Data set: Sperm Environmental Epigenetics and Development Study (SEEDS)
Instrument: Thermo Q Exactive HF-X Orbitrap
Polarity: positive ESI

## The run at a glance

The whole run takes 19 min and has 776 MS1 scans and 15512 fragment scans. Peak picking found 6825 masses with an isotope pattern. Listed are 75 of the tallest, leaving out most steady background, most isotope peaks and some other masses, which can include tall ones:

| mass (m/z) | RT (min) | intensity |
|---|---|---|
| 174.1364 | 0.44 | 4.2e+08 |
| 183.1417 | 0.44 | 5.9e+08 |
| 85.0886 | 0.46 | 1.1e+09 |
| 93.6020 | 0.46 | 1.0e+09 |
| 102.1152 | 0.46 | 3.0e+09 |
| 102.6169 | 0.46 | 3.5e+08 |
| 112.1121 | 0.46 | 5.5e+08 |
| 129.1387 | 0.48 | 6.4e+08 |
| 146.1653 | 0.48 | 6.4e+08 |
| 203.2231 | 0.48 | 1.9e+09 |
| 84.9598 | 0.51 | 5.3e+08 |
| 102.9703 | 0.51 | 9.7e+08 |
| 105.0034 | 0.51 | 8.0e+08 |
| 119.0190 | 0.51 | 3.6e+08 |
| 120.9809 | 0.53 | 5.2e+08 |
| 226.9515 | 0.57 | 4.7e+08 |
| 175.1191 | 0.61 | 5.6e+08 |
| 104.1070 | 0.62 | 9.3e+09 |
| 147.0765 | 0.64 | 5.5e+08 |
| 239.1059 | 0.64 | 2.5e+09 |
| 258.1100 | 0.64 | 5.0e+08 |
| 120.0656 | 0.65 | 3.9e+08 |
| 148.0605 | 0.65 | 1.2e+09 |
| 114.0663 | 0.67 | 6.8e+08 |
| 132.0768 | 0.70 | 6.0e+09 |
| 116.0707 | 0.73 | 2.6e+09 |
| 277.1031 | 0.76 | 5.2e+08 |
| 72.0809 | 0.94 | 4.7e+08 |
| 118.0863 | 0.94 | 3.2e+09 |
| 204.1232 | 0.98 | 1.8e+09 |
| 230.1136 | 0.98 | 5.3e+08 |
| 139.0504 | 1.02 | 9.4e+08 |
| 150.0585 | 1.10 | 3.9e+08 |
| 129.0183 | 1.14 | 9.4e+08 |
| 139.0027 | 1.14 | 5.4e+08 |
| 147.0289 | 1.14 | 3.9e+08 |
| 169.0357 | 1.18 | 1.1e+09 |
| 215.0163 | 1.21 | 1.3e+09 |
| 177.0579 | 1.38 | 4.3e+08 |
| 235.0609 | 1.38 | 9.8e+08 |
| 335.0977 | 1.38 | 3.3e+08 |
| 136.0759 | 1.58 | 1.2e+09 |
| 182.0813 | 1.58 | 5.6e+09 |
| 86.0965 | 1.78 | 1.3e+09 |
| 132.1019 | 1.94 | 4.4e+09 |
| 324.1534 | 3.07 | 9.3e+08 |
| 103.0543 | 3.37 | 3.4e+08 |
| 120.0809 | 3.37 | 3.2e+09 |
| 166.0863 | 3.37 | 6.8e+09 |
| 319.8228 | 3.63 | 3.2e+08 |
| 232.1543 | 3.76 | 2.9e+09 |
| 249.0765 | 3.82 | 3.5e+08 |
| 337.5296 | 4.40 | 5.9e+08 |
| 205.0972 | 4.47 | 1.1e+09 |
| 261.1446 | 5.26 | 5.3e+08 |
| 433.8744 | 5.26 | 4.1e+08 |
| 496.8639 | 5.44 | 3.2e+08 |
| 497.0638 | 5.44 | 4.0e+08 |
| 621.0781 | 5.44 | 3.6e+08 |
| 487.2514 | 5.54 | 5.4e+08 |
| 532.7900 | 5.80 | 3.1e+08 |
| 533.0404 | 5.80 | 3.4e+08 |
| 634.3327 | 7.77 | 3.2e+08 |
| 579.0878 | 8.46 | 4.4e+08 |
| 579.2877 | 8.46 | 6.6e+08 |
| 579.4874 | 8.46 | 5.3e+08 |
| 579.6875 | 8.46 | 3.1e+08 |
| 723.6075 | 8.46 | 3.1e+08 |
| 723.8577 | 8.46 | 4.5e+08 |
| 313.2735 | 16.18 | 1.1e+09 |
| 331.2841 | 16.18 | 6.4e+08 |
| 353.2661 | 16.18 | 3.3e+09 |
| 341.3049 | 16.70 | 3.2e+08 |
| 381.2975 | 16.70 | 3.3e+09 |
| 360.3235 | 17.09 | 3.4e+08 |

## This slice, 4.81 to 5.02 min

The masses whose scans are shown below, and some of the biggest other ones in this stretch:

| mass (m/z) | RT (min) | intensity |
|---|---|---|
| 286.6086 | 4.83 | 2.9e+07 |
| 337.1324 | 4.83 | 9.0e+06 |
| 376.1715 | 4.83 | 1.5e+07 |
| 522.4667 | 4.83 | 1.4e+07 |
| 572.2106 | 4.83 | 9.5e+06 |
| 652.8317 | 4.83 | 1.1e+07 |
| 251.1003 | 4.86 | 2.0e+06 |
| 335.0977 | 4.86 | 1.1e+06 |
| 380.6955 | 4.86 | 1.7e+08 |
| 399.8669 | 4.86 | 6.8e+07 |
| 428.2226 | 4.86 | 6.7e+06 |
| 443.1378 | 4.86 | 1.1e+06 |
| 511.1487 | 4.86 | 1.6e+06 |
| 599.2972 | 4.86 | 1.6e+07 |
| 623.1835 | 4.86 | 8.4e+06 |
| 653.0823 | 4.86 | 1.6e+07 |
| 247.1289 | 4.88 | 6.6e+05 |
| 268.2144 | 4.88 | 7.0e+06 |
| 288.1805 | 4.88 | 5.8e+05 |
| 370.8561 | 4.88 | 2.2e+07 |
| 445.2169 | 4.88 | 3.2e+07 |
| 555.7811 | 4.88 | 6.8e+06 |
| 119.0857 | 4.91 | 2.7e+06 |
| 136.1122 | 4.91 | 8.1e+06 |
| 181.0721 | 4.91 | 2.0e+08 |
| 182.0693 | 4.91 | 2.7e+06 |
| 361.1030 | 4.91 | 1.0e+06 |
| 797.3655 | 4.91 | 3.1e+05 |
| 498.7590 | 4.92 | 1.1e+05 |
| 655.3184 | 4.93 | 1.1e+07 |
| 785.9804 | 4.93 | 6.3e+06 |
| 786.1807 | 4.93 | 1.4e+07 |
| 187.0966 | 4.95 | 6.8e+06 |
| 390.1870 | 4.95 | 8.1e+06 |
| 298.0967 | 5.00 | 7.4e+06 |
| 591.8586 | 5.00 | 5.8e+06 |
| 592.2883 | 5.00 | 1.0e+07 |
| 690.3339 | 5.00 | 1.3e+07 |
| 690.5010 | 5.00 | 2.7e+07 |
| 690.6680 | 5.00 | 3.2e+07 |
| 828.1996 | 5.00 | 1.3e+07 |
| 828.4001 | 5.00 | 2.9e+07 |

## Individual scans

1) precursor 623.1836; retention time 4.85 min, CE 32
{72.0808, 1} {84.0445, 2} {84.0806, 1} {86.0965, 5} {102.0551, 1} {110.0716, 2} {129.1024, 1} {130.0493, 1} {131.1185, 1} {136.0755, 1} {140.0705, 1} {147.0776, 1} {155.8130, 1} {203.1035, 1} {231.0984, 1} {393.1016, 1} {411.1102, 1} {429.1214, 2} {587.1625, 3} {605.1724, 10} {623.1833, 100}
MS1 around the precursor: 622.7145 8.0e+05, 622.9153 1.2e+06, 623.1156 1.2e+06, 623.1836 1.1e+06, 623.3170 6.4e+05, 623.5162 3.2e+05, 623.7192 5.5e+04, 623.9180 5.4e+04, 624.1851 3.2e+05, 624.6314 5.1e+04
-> Precursor loses H2O to 605.1724. By mass alone: 140.0705 C7H10NO2+, 136.0755 C8H10NO+, 131.1185 C6H15N2O+, 129.1024 C6H13N2O+, 110.0716 C5H8N3+, 102.0551 C4H8NO2+, 86.0965 C5H12N+, 84.0806 C5H10N+, 84.0445 C4H6NO+, 72.0808 C4H10N+. Often a marker: 110.0716 (histidine immonium), 86.0965 (leucine or isoleucine immonium), 84.0445 (glutamate or glutamine fragment); isomers are possible. Formula candidates: C26H31N4O14+ 0.21. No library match. The spectrum may be mixed.

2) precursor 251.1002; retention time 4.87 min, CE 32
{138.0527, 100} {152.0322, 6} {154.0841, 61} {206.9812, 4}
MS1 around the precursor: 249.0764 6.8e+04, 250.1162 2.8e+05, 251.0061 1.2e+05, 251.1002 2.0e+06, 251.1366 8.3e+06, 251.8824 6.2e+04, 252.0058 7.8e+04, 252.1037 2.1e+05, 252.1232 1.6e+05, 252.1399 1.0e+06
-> Ion C10H16N2NaO4+, likely [M+Na]+ of C10H16N2O4; structure open. Class: Carboxylic acids and derivatives. The spectrum may be mixed.
Peaks:
- 138.0527 = C5H9NNaO2+
- 152.0322 = C5H7NNaO3+ loss of C5H9NO
- 154.0841 = C6H13NNaO2+ loss of C4H3NO2

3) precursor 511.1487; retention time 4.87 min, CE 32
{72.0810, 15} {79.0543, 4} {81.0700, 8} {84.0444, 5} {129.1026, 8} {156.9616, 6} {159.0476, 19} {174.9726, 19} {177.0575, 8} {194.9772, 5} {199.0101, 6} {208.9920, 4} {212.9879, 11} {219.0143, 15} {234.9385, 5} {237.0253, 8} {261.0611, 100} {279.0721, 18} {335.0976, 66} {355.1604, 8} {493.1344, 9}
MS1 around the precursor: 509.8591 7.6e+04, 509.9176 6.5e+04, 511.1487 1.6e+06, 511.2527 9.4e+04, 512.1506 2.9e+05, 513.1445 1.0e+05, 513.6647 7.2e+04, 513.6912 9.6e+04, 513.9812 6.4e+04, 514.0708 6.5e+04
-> By mass alone: 129.1026 C6H13N2O+, 81.0700 C6H9+, 72.0810 C4H10N+. No formula scored well. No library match.

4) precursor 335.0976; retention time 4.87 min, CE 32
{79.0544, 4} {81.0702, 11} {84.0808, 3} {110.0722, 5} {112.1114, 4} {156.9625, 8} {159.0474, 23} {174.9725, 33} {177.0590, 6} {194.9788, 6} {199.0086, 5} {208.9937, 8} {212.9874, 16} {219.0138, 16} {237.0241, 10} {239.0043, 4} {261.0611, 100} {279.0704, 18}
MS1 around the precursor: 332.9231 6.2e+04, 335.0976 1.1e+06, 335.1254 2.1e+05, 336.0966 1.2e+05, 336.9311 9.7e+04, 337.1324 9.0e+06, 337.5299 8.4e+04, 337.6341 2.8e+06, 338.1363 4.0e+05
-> By mass alone: 81.0702 C6H9+. Formula candidates: C15H16FN4O2S+ 0.09. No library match.

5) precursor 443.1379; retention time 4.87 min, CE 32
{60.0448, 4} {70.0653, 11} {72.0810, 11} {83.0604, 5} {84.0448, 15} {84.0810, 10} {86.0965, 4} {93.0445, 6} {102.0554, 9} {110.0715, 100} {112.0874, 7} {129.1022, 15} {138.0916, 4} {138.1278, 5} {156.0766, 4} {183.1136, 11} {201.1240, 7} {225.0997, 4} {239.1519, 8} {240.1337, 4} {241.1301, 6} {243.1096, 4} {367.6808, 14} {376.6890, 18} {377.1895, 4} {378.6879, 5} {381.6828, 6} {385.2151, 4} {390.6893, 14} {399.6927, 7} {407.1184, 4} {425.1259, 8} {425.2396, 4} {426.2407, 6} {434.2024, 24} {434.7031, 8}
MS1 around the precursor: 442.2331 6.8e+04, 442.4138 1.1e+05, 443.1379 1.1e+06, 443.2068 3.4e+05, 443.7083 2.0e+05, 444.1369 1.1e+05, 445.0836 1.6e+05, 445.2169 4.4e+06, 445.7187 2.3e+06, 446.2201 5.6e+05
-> By mass alone: 129.1022 C6H13N2O+, 112.0874 C5H10N3+, 110.0715 C5H8N3+, 102.0554 C4H8NO2+, 93.0445 C5H5N2+, 84.0810 C5H10N+, 84.0448 C4H6NO+, 72.0810 C4H10N+, 70.0653 C4H8N+. Often a marker: 110.0715 (histidine immonium), 84.0448 (glutamate or glutamine fragment); isomers are possible. No formula scored well. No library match.

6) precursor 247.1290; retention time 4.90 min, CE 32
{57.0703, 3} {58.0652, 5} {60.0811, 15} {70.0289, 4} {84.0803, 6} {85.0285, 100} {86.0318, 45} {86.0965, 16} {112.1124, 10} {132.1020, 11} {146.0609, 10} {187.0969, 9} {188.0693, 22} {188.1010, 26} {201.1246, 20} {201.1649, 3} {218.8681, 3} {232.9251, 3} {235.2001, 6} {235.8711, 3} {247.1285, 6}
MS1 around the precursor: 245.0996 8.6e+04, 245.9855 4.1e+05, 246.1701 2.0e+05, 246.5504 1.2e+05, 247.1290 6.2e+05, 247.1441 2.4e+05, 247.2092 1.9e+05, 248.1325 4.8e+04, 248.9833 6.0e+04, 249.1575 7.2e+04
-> Tentative composition C10H19N2O5+.
Peaks:
- 58.0652 = C3H8N+
- 60.0811 = C3H10N+
- 84.0803 = C5H10N+
- 85.0285 = C4H5O2+
- 86.0965 = C5H12N+
- 112.1124 = C7H14N+
- 132.1020 = C6H14NO2+
- 146.0609 = C9H8NO+
- 187.0969 = C9H15O4+ loss of CH4N2O
- 247.1285 = C10H19N2O5+ precursor

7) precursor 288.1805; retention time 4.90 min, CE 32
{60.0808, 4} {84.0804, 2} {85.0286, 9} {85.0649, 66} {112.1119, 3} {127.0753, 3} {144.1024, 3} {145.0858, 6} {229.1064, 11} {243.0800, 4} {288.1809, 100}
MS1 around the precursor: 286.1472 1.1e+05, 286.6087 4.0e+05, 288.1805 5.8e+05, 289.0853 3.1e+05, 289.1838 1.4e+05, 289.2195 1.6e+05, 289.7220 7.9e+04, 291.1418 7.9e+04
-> Composition C14H26NO5+; not identified further.
Peaks:
- 60.0808 = C3H10N+
- 85.0286 = C4H5O2+
- 85.0649 = C5H9O+
- 112.1119 = C7H14N+
- 144.1024 = C7H14NO2+
- 145.0858 = C7H13O3+
- 229.1064 = C11H17O5+ loss of C3H9N
- 288.1809 = C14H26NO5+ precursor

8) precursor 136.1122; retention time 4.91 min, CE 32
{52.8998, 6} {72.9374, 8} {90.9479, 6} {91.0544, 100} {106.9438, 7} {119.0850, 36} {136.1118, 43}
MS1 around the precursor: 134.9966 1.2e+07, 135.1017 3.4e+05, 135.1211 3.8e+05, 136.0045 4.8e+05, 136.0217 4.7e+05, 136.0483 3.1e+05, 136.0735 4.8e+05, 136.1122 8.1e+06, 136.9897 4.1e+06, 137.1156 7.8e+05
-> Composition C9H14N+; not identified further. Class: Benzene and substituted derivatives.
Peaks:
- 91.0544 = C7H7+ loss of C2H7N
- 119.0850 = C9H11+ loss of NH3
- 136.1118 = C9H14N+ precursor

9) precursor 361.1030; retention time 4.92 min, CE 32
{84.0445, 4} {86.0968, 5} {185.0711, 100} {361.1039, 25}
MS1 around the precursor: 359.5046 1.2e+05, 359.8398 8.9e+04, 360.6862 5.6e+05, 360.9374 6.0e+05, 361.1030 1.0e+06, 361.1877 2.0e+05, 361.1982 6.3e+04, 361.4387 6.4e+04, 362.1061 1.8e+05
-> Tentative composition C17H17N2O7+. The spectrum may be mixed.
Structure candidates for C17H16N2O7 [M+H]+, most likely first:
- O=C(O)C1OC(Oc2ccc3ccc4[nH]cnc4c3c2)C(O)C(O)C1O (in silico) 9%
- O=C(O)C1OC(Oc2ccc3c(c2)Cc2ccnnc2-3)C(O)C(O)C1O (in silico) 5%
- other 86%
Peaks:
- 84.0445 = C4H6NO+
- 185.0711 = C11H9N2O+
- 361.1039 = C17H17N2O7+ precursor

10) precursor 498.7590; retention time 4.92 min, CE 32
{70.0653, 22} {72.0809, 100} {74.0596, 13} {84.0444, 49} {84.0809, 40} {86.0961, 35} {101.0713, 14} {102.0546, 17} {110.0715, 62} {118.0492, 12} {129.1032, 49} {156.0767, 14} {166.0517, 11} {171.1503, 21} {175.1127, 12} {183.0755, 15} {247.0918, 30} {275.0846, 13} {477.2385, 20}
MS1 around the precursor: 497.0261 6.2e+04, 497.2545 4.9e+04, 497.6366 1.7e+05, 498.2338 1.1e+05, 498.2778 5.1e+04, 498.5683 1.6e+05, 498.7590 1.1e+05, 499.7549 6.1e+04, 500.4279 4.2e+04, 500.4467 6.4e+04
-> By mass alone: 156.0767 C6H10N3O2+, 110.0715 C5H8N3+, 102.0546 C4H8NO2+, 101.0713 C4H9N2O+, 86.0961 C5H12N+, 84.0809 C5H10N+, 84.0444 C4H6NO+, 74.0596 C3H8NO+, 72.0809 C4H10N+, 70.0653 C4H8N+. Often a marker: 110.0715 (histidine immonium), 86.0961 (leucine or isoleucine immonium), 84.0809 (lysine or pipecolate immonium); isomers are possible. No formula scored well. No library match. The spectrum may be mixed.

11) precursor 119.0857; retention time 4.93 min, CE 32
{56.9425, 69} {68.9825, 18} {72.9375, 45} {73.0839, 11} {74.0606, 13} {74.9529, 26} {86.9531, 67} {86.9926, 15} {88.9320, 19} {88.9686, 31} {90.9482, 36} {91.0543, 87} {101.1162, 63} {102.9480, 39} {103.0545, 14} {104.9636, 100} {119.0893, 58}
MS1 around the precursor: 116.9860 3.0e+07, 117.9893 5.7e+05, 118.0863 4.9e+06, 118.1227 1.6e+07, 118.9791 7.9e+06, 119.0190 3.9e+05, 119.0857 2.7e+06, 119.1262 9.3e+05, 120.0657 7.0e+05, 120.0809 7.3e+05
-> Comes out with scan 8, which has this ion among its fragments, so it may be a piece formed before the scan. Without that clue: Composition C9H11+; not identified further. May be an in-source fragment. Much of the strong signal is not assigned to this ion. The spectrum may be mixed.

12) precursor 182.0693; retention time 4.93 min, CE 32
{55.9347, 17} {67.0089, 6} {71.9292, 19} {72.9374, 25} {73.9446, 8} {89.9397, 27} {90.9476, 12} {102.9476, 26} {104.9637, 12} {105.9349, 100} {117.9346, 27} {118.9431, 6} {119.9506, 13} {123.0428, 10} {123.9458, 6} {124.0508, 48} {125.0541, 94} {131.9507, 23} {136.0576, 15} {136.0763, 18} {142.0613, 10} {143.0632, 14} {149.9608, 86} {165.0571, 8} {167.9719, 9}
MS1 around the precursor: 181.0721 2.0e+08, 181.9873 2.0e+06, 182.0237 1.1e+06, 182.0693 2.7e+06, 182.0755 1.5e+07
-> By mass alone: 136.0763 C8H10NO+, 124.0508 C5H6N3O+. Often a marker: 136.0763 (tyrosine immonium); isomers are possible. No formula scored well. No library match. The spectrum may be mixed.

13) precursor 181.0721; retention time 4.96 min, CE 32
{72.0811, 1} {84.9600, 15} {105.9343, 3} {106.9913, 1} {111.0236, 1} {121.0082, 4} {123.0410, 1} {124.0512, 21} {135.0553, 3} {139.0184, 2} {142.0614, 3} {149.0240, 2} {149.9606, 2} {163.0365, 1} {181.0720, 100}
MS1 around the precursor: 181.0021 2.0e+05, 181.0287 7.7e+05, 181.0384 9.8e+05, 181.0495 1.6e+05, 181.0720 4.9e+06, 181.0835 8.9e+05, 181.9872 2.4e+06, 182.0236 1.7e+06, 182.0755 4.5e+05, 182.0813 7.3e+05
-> Likely Theophylline, Cn1c(=O)c2[nH]cnc2n(C)c1=O (C7H8N4O2, [M+H]+).

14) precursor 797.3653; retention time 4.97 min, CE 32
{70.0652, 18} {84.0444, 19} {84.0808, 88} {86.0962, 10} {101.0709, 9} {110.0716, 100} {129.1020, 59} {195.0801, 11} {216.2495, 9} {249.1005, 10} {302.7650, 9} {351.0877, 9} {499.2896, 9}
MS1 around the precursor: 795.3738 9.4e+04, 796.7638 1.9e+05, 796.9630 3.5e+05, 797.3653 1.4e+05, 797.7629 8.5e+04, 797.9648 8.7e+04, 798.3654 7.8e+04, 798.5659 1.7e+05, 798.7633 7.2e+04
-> By mass alone: 129.1020 C6H13N2O+, 110.0716 C5H8N3+, 101.0709 C4H9N2O+, 86.0962 C5H12N+, 84.0808 C5H10N+, 84.0444 C4H6NO+, 70.0652 C4H8N+. Often a marker: 110.0716 (histidine immonium), 84.0808 (lysine or pipecolate immonium), 84.0444 (glutamate or glutamine fragment); isomers are possible. No formula scored well. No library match. The spectrum may be mixed.

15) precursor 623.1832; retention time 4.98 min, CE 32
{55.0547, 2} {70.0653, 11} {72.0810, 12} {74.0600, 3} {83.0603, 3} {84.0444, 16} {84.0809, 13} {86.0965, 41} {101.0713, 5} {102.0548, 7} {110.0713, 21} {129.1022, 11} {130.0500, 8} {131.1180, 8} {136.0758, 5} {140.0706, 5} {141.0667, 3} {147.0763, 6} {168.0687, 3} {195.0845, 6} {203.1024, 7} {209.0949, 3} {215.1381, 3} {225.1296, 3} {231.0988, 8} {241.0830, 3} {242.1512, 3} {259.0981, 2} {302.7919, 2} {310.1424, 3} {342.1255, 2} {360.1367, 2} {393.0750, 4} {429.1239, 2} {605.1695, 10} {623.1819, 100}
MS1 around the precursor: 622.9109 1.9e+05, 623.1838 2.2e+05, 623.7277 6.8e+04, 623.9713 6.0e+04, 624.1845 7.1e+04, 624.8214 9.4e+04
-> By mass alone: 147.0763 C5H11N2O3+, 140.0706 C7H10NO2+, 136.0758 C8H10NO+, 131.1180 C6H15N2O+, 130.0500 C5H8NO3+, 129.1022 C6H13N2O+, 110.0713 C5H8N3+, 102.0548 C4H8NO2+, 101.0713 C4H9N2O+, 86.0965 C5H12N+, 84.0809 C5H10N+, 84.0444 C4H6NO+, 83.0603 C4H7N2+, 74.0600 C3H8NO+, 72.0810 C4H10N+, 70.0653 C4H8N+, 55.0547 C4H7+. Often a marker: 110.0713 (histidine immonium), 86.0965 (leucine or isoleucine immonium), 84.0809 (lysine or pipecolate immonium); isomers are possible. Formula candidates: C26H31N4O14+ 0.29. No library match. The spectrum may be mixed.

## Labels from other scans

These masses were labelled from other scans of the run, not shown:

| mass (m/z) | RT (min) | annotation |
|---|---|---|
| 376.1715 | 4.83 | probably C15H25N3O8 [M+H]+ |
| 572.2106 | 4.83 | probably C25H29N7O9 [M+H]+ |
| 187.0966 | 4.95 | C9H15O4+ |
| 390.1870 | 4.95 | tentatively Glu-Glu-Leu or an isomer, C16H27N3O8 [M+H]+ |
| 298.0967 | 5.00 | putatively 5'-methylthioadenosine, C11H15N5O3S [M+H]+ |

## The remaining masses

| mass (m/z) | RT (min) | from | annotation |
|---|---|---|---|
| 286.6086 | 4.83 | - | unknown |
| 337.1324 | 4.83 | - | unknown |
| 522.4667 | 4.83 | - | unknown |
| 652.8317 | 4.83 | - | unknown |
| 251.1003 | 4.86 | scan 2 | probably C10H16N2O4 [M+Na]+ (the spectrum may be mixed) |
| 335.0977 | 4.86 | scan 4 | unknown |
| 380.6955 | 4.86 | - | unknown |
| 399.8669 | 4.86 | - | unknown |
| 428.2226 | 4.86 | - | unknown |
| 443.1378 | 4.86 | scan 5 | unknown |
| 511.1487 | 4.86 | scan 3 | unknown |
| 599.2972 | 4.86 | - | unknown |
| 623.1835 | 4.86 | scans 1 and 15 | unknown |
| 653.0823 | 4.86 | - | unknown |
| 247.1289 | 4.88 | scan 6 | tentatively C10H19N2O5+ |
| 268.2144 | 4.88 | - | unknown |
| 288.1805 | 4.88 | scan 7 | C14H26NO5+ |
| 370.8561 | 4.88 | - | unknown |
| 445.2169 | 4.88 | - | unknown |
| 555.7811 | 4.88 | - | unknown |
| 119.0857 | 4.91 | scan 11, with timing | C9H11+, probably an in-source fragment of the molecule that gives 136.1122 (C9H14N+) |
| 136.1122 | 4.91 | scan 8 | C9H14N+ |
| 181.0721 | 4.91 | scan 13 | likely Theophylline, C7H8N4O2 [M+H]+ |
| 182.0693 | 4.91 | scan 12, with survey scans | probably an isotope peak of 181.0721 |
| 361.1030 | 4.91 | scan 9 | tentatively C17H17N2O7+ (the spectrum may be mixed) |
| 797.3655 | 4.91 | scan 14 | unknown |
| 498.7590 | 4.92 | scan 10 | unknown |
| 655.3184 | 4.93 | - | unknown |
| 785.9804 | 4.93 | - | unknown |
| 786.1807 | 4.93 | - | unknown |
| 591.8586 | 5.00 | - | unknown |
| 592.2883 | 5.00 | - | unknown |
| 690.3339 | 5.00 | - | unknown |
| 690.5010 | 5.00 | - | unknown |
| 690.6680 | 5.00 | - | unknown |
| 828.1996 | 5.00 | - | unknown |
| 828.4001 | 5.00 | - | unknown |